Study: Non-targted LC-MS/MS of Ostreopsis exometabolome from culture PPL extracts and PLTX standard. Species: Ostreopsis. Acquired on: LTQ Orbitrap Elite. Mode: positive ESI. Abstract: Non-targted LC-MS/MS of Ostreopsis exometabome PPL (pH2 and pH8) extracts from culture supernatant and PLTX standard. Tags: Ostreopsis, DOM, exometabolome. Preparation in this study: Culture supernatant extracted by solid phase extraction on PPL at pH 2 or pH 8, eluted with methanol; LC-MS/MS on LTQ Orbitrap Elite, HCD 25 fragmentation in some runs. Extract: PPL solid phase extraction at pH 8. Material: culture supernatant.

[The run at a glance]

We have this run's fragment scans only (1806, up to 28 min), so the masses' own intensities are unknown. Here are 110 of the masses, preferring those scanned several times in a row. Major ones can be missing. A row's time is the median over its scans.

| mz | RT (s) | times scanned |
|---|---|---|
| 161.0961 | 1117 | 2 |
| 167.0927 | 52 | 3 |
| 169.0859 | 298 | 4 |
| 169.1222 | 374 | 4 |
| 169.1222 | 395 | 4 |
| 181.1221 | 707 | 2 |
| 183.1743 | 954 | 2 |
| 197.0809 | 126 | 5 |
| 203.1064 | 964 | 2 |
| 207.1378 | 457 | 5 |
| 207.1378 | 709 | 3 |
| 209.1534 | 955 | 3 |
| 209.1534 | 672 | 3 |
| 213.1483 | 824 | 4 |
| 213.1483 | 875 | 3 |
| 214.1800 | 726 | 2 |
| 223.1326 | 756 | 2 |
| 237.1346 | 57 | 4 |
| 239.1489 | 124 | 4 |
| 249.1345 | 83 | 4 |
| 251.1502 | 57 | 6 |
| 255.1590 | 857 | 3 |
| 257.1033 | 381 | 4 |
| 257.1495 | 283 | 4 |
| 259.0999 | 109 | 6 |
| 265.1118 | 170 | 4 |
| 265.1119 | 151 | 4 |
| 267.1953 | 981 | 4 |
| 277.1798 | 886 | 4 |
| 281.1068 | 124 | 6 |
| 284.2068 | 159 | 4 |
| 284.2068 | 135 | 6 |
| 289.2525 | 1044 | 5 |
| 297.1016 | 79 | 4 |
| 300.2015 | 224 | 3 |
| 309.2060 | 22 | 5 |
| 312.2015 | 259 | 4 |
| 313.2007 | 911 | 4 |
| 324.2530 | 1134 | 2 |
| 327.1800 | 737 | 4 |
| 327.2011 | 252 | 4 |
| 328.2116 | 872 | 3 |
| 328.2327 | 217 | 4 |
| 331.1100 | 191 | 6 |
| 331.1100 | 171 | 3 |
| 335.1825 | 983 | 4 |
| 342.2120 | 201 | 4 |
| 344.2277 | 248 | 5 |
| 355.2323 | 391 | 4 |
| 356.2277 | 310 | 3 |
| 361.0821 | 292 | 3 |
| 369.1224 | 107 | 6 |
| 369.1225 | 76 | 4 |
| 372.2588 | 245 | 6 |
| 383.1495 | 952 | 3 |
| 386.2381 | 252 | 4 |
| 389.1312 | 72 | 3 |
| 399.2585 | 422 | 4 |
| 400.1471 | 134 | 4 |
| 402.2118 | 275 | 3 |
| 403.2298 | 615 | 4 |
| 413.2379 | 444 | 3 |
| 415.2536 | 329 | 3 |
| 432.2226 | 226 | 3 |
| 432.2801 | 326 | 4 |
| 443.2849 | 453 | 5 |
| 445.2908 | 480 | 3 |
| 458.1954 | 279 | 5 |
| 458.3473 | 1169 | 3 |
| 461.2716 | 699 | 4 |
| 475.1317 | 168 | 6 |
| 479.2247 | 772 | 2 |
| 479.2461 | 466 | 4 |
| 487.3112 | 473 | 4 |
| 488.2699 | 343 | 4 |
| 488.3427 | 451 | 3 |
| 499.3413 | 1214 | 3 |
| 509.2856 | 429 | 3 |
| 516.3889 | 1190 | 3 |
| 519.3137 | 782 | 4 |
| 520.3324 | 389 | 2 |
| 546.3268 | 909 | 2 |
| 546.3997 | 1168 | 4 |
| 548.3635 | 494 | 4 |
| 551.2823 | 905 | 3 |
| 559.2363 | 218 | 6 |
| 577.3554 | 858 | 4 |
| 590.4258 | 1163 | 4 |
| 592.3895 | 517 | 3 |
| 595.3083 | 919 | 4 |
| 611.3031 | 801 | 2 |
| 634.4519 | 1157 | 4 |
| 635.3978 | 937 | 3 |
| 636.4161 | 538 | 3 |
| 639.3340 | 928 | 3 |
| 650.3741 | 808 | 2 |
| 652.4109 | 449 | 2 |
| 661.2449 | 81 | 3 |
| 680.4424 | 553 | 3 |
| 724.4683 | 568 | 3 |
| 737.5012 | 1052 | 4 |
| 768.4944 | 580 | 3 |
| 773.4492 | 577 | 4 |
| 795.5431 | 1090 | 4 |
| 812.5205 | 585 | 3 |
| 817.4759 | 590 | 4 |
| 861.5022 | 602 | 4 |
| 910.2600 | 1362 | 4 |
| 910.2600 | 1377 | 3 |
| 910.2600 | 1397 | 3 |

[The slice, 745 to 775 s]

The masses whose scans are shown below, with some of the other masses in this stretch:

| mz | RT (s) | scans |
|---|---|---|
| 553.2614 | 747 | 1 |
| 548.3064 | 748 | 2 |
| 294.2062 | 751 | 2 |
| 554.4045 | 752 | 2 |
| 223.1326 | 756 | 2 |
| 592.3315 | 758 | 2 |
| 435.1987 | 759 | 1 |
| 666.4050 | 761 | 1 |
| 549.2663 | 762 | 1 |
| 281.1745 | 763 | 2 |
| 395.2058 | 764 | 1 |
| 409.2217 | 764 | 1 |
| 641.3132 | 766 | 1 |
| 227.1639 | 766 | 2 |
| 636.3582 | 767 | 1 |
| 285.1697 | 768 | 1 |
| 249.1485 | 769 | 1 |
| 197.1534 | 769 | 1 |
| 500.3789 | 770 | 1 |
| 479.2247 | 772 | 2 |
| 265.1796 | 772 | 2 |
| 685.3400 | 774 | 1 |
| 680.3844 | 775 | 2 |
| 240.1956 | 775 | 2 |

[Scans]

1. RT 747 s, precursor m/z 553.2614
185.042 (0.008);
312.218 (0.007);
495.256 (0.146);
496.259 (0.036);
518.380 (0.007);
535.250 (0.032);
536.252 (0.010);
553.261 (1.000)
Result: Ion C26H42NaO11+, likely [M+Na]+ of C26H42O11; structure open. Estimated probability 0.95.
Fragment ions:
553.261 = C26H42NaO11+ precursor
535.250 = C26H40NaO10+ (H2O lost)
495.256 = C24H40NaO9+ (C2H2O2 lost)
185.042 = C6H10NaO5+

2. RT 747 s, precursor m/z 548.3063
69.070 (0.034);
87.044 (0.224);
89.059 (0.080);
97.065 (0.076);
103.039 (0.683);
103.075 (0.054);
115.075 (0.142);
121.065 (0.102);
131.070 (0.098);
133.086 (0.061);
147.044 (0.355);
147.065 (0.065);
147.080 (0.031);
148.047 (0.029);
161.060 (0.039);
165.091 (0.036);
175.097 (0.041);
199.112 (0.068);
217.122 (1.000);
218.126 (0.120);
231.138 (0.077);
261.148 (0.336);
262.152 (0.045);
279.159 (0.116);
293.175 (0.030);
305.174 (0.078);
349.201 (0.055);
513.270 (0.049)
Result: Elutes with scan 1, and the two masses fit one molecule, C26H42O11, as [M+Na]+ there and [M+NH4]+ here. So this ion is probably C26H46NO11+.
Fragment ions:
513.270 = C26H41O10+ (H2O + NH3 lost)
279.159 = C16H23O4+
261.148 = C16H21O3+
231.138 = C15H19O2+
217.122 = C14H17O2+
199.112 = C14H15O+
175.097 = C8H15O4+
147.065 = C6H11O4+
147.044 = C9H7O2+
133.086 = C6H13O3+
131.070 = C6H11O3+
121.065 = C8H9O+
115.075 = C6H11O2+
103.075 = C5H11O2+
103.039 = C4H7O3+
97.065 = C6H9O+
89.059 = C4H9O2+
87.044 = C4H7O2+

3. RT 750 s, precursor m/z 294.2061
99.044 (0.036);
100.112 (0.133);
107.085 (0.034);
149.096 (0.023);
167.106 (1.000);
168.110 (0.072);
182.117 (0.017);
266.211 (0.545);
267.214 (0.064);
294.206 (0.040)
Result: Composition C17H28NO3+; not identified further. Estimated probability 0.99.
Fragment ions:
294.206 = C17H28NO3+ precursor
266.211 = C16H28NO2+ (CO lost)
167.106 = C10H15O2+
100.112 = C6H14N+

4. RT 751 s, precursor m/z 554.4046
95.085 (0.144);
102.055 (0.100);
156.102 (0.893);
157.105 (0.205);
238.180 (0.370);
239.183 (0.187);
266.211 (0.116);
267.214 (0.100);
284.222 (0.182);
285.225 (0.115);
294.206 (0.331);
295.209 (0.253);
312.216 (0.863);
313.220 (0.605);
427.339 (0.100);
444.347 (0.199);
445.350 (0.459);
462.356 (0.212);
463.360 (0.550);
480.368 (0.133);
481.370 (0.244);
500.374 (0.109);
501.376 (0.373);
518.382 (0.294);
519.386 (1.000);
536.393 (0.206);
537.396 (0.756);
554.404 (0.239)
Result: Ion C31H56NO7+, likely [M+H]+ of C31H55NO7; structure open. Estimated probability 0.72.
Fragment ions:
554.404 = C31H56NO7+ precursor
536.393 = C31H54NO6+ (H2O lost)
518.382 = C31H52NO5+ (2 H2O lost)
501.376 = C28H53O7+ (C3H3N lost)
500.374 = C31H50NO4+ (3 H2O lost)
480.368 = C28H50NO5+ (C3H6O2 lost)
462.356 = C28H48NO4+ (C3H8O3 lost)
445.350 = C25H49O6+
444.347 = C28H46NO3+
312.216 = C17H30NO4+
294.206 = C17H28NO3+
284.222 = C16H30NO3+
266.211 = C16H28NO2+
238.180 = C14H24NO2+
156.102 = C8H14NO2+
102.055 = C4H8NO2+
95.085 = C7H11+

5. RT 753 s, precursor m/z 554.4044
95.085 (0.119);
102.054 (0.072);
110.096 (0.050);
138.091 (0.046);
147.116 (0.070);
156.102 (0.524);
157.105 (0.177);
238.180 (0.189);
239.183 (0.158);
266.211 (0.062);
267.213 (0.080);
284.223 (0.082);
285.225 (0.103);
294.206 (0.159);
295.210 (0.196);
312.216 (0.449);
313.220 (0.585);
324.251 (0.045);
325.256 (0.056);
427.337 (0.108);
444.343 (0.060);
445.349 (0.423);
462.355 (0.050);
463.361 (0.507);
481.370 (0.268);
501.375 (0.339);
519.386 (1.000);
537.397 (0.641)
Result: Ion formula probably C31H56NO7+. A better scan would help confirm this.

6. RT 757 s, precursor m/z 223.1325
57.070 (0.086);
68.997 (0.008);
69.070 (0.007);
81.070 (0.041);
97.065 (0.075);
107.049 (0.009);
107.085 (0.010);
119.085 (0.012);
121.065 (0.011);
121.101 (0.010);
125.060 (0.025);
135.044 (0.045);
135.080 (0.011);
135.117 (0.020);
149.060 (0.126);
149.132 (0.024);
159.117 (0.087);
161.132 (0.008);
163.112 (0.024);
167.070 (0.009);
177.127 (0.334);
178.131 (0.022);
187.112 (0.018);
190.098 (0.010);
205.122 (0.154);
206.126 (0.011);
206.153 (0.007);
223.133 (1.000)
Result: Ion C13H19O3+, likely [M+H]+ of C13H18O3; structure open. Estimated probability 0.87.
Fragment ions:
223.133 = C13H19O3+ precursor
205.122 = C13H17O2+ (H2O lost)
187.112 = C13H15O+ (2 H2O lost)
177.127 = C12H17O+ (CH2O2 lost)
163.112 = C11H15O+ (C2H4O2 lost)
159.117 = C12H15+ (CH2O2 + H2O lost)
149.132 = C11H17+ (C2H2O3 lost)
149.060 = C9H9O2+ (C4H10O lost)
135.117 = C10H15+ (C3H4O3 lost)
135.044 = C8H7O2+ (C5H12O lost)
125.060 = C7H9O2+ (C6H10O lost)
97.065 = C6H9O+
81.070 = C6H9+
57.070 = C4H9+

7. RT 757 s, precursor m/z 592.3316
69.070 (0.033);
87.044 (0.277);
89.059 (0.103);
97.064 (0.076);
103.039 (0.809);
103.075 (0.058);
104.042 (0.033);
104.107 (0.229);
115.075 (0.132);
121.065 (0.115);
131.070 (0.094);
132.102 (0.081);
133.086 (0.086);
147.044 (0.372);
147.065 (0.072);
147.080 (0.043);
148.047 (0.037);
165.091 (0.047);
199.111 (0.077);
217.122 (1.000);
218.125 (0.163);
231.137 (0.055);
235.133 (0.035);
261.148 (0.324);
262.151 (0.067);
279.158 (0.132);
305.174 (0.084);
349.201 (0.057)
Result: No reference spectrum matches. Formula: undetermined. By mass alone: 147.065 C6H11O4+, 133.086 C6H13O3+, 132.102 C6H14NO2+, 131.070 C6H11O3+, 121.065 C8H9O+, 115.075 C6H11O2+, 104.107 C5H14NO+, 103.075 C5H11O2+, 103.039 C4H7O3+, 97.064 C6H9O+, 89.059 C4H9O2+, 87.044 C4H7O2+. Often a marker: 104.107 (choline); isomers are possible.

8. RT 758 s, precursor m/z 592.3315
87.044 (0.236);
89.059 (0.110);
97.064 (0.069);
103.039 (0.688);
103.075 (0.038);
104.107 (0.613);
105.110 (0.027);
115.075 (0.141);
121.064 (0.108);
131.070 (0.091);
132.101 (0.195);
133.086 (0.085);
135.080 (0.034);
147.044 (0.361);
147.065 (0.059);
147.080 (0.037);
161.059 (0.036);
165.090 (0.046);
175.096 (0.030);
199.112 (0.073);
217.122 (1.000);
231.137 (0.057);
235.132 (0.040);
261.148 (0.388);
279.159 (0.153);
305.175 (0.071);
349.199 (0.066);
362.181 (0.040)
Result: Ion formula probably C28H50NO12+. The call may need more than this one scan. Estimated probability 0.61.
Fragment ions:
362.181 = C16H28NO8+
305.175 = C18H25O4+
279.159 = C16H23O4+
261.148 = C16H21O3+
231.137 = C15H19O2+
217.122 = C14H17O2+
199.112 = C14H15O+
165.090 = C10H13O2+
147.065 = C6H11O4+
147.044 = C9H7O2+
133.086 = C6H13O3+
131.070 = C6H11O3+
121.064 = C8H9O+
115.075 = C6H11O2+
103.039 = C4H7O3+
97.064 = C6H9O+
89.059 = C4H9O2+
87.044 = C4H7O2+

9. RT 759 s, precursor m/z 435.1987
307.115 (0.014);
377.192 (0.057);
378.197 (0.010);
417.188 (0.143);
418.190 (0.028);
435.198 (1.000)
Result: Ion C21H32NaO8+, likely [M+Na]+ of C21H32O8; structure open. Estimated probability 0.97.
Fragment ions:
435.198 = C21H32NaO8+ precursor
417.188 = C21H30NaO7+ (H2O lost)
377.192 = C19H30NaO6+ (C2H2O2 lost)
307.115 = C14H20NaO6+

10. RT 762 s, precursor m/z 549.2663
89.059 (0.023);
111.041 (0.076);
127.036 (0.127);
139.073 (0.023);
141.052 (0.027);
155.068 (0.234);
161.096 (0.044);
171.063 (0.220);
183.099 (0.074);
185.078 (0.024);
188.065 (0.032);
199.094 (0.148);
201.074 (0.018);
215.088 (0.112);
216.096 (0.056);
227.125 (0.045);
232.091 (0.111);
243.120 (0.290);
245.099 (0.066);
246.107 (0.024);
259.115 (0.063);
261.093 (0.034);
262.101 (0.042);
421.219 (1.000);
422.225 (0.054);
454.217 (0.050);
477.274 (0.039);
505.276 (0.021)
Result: Ion C27H42NaO10+, likely [M+Na]+ of C27H42O10; structure open. Estimated probability 0.93.
Fragment ions:
421.219 = C21H34NaO7+
259.115 = C10H20NaO6+
245.099 = C9H18NaO6+
243.120 = C10H20NaO5+
227.125 = C10H20NaO4+
215.088 = C8H16NaO5+
199.094 = C8H16NaO4+
183.099 = C8H16NaO3+
171.063 = C6H12NaO4+
161.096 = C11H13O+
155.068 = C6H12NaO3+
127.036 = C4H8NaO3+
111.041 = C4H8NaO2+

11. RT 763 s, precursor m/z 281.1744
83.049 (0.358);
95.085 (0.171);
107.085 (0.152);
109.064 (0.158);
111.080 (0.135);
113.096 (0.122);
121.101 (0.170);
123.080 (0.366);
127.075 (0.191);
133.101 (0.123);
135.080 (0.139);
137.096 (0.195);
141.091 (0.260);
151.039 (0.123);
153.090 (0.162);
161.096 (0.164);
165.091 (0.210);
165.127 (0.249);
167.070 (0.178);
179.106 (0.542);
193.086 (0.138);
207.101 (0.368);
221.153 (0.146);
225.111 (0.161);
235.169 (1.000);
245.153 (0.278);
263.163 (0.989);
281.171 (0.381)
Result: Composition C16H25O4+; not identified further. Estimated probability 0.99.
Fragment ions:
263.163 = C16H23O3+ (H2O lost)
245.153 = C16H21O2+ (2 H2O lost)
235.169 = C15H23O2+ (CH2O2 lost)
221.153 = C14H21O2+ (C2H4O2 lost)
207.101 = C12H15O3+ (C4H10O lost)
193.086 = C11H13O3+ (C5H12O lost)
179.106 = C11H15O2+
167.070 = C9H11O3+
165.127 = C11H17O+
165.091 = C10H13O2+
161.096 = C11H13O+
153.090 = C9H13O2+
151.039 = C8H7O3+
141.091 = C8H13O2+
137.096 = C9H13O+
135.080 = C9H11O+
133.101 = C10H13+
127.075 = C7H11O2+
123.080 = C8H11O+
121.101 = C9H13+
113.096 = C7H13O+
111.080 = C7H11O+
109.064 = C7H9O+
107.085 = C8H11+
95.085 = C7H11+
83.049 = C5H7O+

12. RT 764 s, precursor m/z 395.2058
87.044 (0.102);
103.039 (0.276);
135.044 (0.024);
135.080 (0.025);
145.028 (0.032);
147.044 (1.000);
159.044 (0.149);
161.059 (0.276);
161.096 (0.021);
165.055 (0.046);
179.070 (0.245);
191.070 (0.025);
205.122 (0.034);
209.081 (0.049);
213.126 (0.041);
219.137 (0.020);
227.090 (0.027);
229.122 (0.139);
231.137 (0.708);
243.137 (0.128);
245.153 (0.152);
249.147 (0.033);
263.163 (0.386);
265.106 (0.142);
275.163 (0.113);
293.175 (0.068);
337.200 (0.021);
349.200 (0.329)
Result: Composition C21H31O7+; not identified further. Estimated probability 0.93.
Fragment ions:
349.200 = C20H29O5+ (CH2O2 lost)
293.175 = C17H25O4+
275.163 = C17H23O3+
265.106 = C14H17O5+
263.163 = C16H23O3+
245.153 = C16H21O2+
243.137 = C16H19O2+
231.137 = C15H19O2+
229.122 = C15H17O2+
213.126 = C15H17O+
209.081 = C11H13O4+
179.070 = C10H11O3+
165.055 = C9H9O3+
161.059 = C10H9O2+
159.044 = C10H7O2+
147.044 = C9H7O2+
103.039 = C4H7O3+
87.044 = C4H7O2+

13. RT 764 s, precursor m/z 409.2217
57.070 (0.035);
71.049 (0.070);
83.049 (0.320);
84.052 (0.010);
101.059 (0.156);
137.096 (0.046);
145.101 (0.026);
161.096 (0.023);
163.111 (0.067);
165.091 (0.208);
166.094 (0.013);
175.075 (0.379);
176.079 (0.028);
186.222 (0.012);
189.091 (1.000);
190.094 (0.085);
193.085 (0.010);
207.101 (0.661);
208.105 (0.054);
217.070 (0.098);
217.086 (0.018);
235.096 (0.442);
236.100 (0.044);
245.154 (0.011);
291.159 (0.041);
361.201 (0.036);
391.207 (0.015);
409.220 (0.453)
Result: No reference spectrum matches. Tentative formulas, best first: C22H33O7+, score 0.85. If right, neutral C22H32O7, [M+H]+. Under C22H33O7+: peaks explained: 291.159 C17H23O4+, 235.096 C13H15O4+, 217.070 C9H13O6+, 207.101 C12H15O3+, 189.091 C12H13O2+, 175.075 C11H11O2+, 165.091 C10H13O2+, 163.111 C11H15O+, 137.096 C9H13O+, 101.059 C5H9O2+, 83.049 C5H7O+, 71.049 C4H7O+.

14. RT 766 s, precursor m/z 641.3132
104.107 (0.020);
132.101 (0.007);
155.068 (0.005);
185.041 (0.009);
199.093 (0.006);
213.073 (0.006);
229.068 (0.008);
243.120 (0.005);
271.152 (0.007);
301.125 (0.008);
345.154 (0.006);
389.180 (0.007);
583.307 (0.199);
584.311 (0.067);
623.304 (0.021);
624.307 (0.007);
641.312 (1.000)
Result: Ion C30H50NaO13+, likely [M+Na]+ of C30H50O13; structure open. This ion alone may not settle the call. Estimated probability 0.92.
Fragment ions:
641.312 = C30H50NaO13+ precursor
623.304 = C30H48NaO12+ (H2O lost)
583.307 = C28H48NaO11+ (C2H2O2 lost)
301.125 = C12H22NaO7+
229.068 = C8H14NaO6+
185.041 = C6H10NaO5+

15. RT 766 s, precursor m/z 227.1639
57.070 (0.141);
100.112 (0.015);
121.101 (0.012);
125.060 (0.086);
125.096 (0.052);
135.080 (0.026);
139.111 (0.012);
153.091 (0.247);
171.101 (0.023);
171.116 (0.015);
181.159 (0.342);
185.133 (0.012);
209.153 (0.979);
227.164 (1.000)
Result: Ion C13H23O3+, likely [M+H]+ of C13H22O3; structure open. Estimated probability 0.95.
Candidates for C13H22O3 [M+H]+, with the chance of each:
5-heptyl-5-hydroxy-3,4-dimethylfuran-2-one, CCCCCCCC1(O)OC(=O)C(C)=C1C 0.18
3-(1-Hydroxyoctyl)-5-methyl-2(5H)-furanone, CCCCCCCC(O)C1=CC(C)OC1=O 0.08
2-hydroxy-3-nonyl-2H-furan-5-one, CCCCCCCCCC1=CC(=O)OC1O 0.05
not listed 0.69
Fragment ions:
227.164 = C13H23O3+ precursor
209.153 = C13H21O2+ (H2O lost)
181.159 = C12H21O+ (CH2O2 lost)
153.091 = C9H13O2+ (C4H10O lost)
125.096 = C8H13O+
125.060 = C7H9O2+
57.070 = C4H9+

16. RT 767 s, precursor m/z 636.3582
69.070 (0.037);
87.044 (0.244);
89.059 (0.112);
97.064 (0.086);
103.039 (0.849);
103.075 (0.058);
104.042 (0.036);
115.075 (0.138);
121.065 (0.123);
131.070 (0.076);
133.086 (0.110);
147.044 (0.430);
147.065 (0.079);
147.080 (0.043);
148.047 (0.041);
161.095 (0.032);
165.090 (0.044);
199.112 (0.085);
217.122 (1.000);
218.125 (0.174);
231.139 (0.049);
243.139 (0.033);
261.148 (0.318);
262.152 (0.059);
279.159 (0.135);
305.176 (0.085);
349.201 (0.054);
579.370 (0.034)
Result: Elutes with scan 14, and the two masses fit one molecule, C30H50O13, as [M+Na]+ there and [M+NH4]+ here. So this ion is probably C30H54NO13+.
Fragment ions:
349.201 = C20H29O5+
279.159 = C16H23O4+
261.148 = C16H21O3+
217.122 = C14H17O2+
199.112 = C14H15O+
165.090 = C10H13O2+
147.080 = C10H11O+
147.065 = C6H11O4+
147.044 = C9H7O2+
133.086 = C6H13O3+
131.070 = C6H11O3+
121.065 = C8H9O+
115.075 = C6H11O2+
103.075 = C5H11O2+
103.039 = C4H7O3+
97.064 = C6H9O+
89.059 = C4H9O2+
87.044 = C4H7O2+

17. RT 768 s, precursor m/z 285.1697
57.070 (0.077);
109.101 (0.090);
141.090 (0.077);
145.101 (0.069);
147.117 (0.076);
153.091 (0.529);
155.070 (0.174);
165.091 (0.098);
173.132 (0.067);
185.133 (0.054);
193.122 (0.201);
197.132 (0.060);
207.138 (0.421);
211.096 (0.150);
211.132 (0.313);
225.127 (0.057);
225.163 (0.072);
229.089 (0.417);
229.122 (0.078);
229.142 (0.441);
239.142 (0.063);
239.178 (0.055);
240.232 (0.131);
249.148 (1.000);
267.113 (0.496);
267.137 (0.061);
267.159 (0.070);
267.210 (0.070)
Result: [M+H]+ of C15H24O5; a weak lead is Dihydroartemisinin, CC1CCC2C(C)C(O)OC3OC4(C)CCC1C32OO4 or something close to it. Estimated probability 0.62.
Candidates for C15H24O5 [M+H]+, with the chance of each:
Dihydroartemisinin, CC1CCC2C(C)C(O)OC3OC4(C)CCC1C32OO4 0.24
CC1CCC2C(C)CCC3C(C)C(=O)OC(O1)C23OO 0.07
not listed 0.69
Fragment ions:
267.159 = C15H23O4+ (H2O lost)
249.148 = C15H21O3+ (2 H2O lost)
211.132 = C12H19O3+ (C3H6O2 lost)
211.096 = C11H15O4+ (C4H10O lost)
207.138 = C13H19O2+ (C2H6O3 lost)
193.122 = C12H17O2+ (C3H8O3 lost)
185.133 = C14H17+
173.132 = C13H17+
165.091 = C10H13O2+
155.070 = C8H11O3+
153.091 = C9H13O2+
147.117 = C11H15+
145.101 = C11H13+
141.090 = C8H13O2+
109.101 = C8H13+
57.070 = C4H9+

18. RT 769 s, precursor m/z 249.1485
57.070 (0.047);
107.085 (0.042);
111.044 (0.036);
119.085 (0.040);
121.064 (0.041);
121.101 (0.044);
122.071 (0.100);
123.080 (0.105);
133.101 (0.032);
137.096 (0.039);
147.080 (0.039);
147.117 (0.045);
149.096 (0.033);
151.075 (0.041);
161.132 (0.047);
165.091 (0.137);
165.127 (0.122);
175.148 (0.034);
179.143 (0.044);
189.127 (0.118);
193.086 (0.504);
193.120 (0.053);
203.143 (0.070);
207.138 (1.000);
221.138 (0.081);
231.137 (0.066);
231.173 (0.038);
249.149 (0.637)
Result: Comes out with scan 17, and together they fit one molecule, C15H24O5, as [M+H]+ there and [M+H-2H2O]+ here. That would make the ion C15H21O3+.
Fragment ions:
249.149 = C15H21O3+ precursor
231.137 = C15H19O2+ (H2O lost)
207.138 = C13H19O2+ (C2H2O lost)
203.143 = C14H19O+ (CH2O2 lost)
193.086 = C11H13O3+ (C4H8 lost)
189.127 = C13H17O+ (C2H4O2 lost)
179.143 = C12H19O+ (C3H2O2 lost)
165.127 = C11H17O+ (C4H4O2 lost)
165.091 = C10H13O2+ (C5H8O lost)
161.132 = C12H17+ (C3H4O3 lost)
151.075 = C9H11O2+ (C6H10O lost)
147.117 = C11H15+
123.080 = C8H11O+
121.101 = C9H13+
121.064 = C8H9O+
107.085 = C8H11+
57.070 = C4H9+

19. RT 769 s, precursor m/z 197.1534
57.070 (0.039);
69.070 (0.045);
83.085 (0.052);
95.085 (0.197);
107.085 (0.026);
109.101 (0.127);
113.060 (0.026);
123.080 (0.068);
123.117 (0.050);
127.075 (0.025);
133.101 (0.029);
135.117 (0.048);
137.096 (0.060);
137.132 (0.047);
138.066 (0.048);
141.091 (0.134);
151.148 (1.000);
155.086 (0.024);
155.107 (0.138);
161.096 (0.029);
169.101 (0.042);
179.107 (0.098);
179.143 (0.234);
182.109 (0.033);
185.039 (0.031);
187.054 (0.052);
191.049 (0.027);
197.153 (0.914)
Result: Ion C12H21O2+, likely [M+H]+ of C12H20O2; structure open. Estimated probability 0.93.
Fragment ions:
197.153 = C12H21O2+ precursor
179.143 = C12H19O+ (H2O lost)
155.107 = C9H15O2+ (C3H6 lost)
151.148 = C11H19+ (CH2O2 lost)
141.091 = C8H13O2+ (C4H8 lost)
137.132 = C10H17+ (C2H4O2 lost)
137.096 = C9H13O+ (C3H8O lost)
135.117 = C10H15+ (C2H6O2 lost)
123.117 = C9H15+ (C3H6O2 lost)
123.080 = C8H11O+ (C4H10O lost)
109.101 = C8H13+ (C4H8O2 lost)
95.085 = C7H11+
83.085 = C6H11+
69.070 = C5H9+

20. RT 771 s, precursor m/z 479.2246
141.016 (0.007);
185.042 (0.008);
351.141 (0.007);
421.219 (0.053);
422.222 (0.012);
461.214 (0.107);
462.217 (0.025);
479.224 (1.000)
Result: Ion C23H36NaO9+, likely [M+Na]+ of C23H36O9; structure open. Estimated probability 0.87.
Fragment ions:
479.224 = C23H36NaO9+ precursor
461.214 = C23H34NaO8+ (H2O lost)
421.219 = C21H34NaO7+ (C2H2O2 lost)
351.141 = C16H24NaO7+
185.042 = C6H10NaO5+
141.016 = C4H6NaO4+

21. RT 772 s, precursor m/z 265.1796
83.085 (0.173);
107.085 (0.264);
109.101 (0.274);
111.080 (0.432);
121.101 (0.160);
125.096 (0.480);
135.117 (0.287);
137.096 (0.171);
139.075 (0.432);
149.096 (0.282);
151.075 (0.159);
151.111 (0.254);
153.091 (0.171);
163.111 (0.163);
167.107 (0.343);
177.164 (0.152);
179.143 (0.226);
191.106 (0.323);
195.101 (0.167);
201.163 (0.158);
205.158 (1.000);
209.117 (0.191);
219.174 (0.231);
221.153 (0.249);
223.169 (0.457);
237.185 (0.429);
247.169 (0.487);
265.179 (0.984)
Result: Composition C16H25O3+; not identified further. Estimated probability 1.00.
Fragment ions:
265.179 = C16H25O3+ precursor
247.169 = C16H23O2+ (H2O lost)
237.185 = C15H25O2+ (CO lost)
223.169 = C14H23O2+ (C2H2O lost)
221.153 = C14H21O2+ (C2H4O lost)
219.174 = C15H23O+ (CH2O2 lost)
209.117 = C12H17O3+ (C4H8 lost)
205.158 = C14H21O+ (C2H4O2 lost)
201.163 = C15H21+ (CH2O2 + H2O lost)
195.101 = C11H15O3+ (C5H10 lost)
191.106 = C12H15O2+ (C4H10O lost)
179.143 = C12H19O+ (C4H6O2 lost)
177.164 = C13H21+ (C3H4O3 lost)
167.107 = C10H15O2+ (C6H10O lost)
163.111 = C11H15O+
153.091 = C9H13O2+
151.111 = C10H15O+
151.075 = C9H11O2+
149.096 = C10H13O+
139.075 = C8H11O2+
137.096 = C9H13O+
135.117 = C10H15+
125.096 = C8H13O+
121.101 = C9H13+
111.080 = C7H11O+
109.101 = C8H13+
107.085 = C8H11+
83.085 = C6H11+

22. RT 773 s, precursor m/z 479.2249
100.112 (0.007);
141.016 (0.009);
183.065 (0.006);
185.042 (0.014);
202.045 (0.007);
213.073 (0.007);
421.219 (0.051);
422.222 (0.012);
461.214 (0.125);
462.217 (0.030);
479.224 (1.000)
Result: Ion C23H36NaO9+, likely [M+Na]+ of C23H36O9; structure open. Estimated probability 0.87.
Fragment ions:
479.224 = C23H36NaO9+ precursor
461.214 = C23H34NaO8+ (H2O lost)
421.219 = C21H34NaO7+ (C2H2O2 lost)
213.073 = C8H14NaO5+
185.042 = C6H10NaO5+
183.065 = C9H11O4+
141.016 = C4H6NaO4+

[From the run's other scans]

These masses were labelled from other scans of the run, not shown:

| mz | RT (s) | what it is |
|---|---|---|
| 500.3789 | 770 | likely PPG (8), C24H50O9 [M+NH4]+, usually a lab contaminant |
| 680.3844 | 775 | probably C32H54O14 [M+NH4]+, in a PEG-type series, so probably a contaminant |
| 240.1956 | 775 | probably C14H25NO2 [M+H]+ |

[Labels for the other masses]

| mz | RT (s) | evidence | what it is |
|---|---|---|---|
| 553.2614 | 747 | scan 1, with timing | probably [M+Na]+ of the molecule that gives 548.3064 (C26H42O11), in a PEG-type series, so probably a contaminant |
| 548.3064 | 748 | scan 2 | probably C26H42O11 [M+NH4]+, in a PEG-type series, so probably a contaminant |
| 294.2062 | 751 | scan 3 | C17H28NO3+ |
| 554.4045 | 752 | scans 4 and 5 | probably C31H55NO7 [M+H]+ |
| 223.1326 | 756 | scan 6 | probably C13H18O3 [M+H]+ |
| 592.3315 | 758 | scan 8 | tentatively C28H50NO12+, in a PEG-type series, so probably a contaminant |
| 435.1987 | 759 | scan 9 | probably C21H32O8 [M+Na]+ |
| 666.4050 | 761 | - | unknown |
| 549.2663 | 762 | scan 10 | probably C27H42O10 [M+Na]+ |
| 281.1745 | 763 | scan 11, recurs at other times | C16H25O4+ (perhaps background, or a peak's tail) |
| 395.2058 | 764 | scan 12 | C21H31O7+ |
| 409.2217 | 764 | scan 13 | unknown |
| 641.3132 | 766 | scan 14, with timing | probably [M+Na]+ of the molecule that gives 636.3582 (C30H50O13), in a PEG-type series, so probably a contaminant |
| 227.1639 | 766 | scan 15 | probably C13H22O3 [M+H]+ |
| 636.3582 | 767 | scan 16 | probably C30H50O13 [M+NH4]+, in a PEG-type series, so probably a contaminant |
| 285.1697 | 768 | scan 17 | tentatively Dihydroartemisinin or an isomer, C15H24O5 [M+H]+ |
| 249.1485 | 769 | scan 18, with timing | probably [M+H-2H2O]+ of the molecule that gives 285.1697 (tentatively Dihydroartemisinin or an isomer) |
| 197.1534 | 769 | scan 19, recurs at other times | probably C12H20O2 [M+H]+ (perhaps background, or a peak's tail) |
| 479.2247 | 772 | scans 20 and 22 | probably C23H36O9 [M+Na]+ |
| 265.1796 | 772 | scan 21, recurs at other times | C16H25O3+ (perhaps background, or a peak's tail) |
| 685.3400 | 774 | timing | probably [M+Na]+ of the molecule that gives 680.3844 (C32H54O14), in a PEG-type series, so probably a contaminant |

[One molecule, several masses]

- At 748 s, 2 masses probably come from one molecule, C26H42O11, in a PEG-type series, so probably a contaminant: 548.3064 [M+NH4]+ and 553.2614 [M+Na]+.
- At 767 s, 2 masses probably come from one molecule, C30H50O13, in a PEG-type series, so probably a contaminant: 636.3582 [M+NH4]+ and 641.3132 [M+Na]+.
- At 768 s, 2 masses probably come from one molecule, tentatively Dihydroartemisinin or an isomer (C15H24O5): 285.1697 [M+H]+ and 249.1485 [M+H-2H2O]+.
- At 775 s, 2 masses probably come from one molecule, C32H54O14, in a PEG-type series, so probably a contaminant: 680.3844 [M+NH4]+ and 685.3400 [M+Na]+.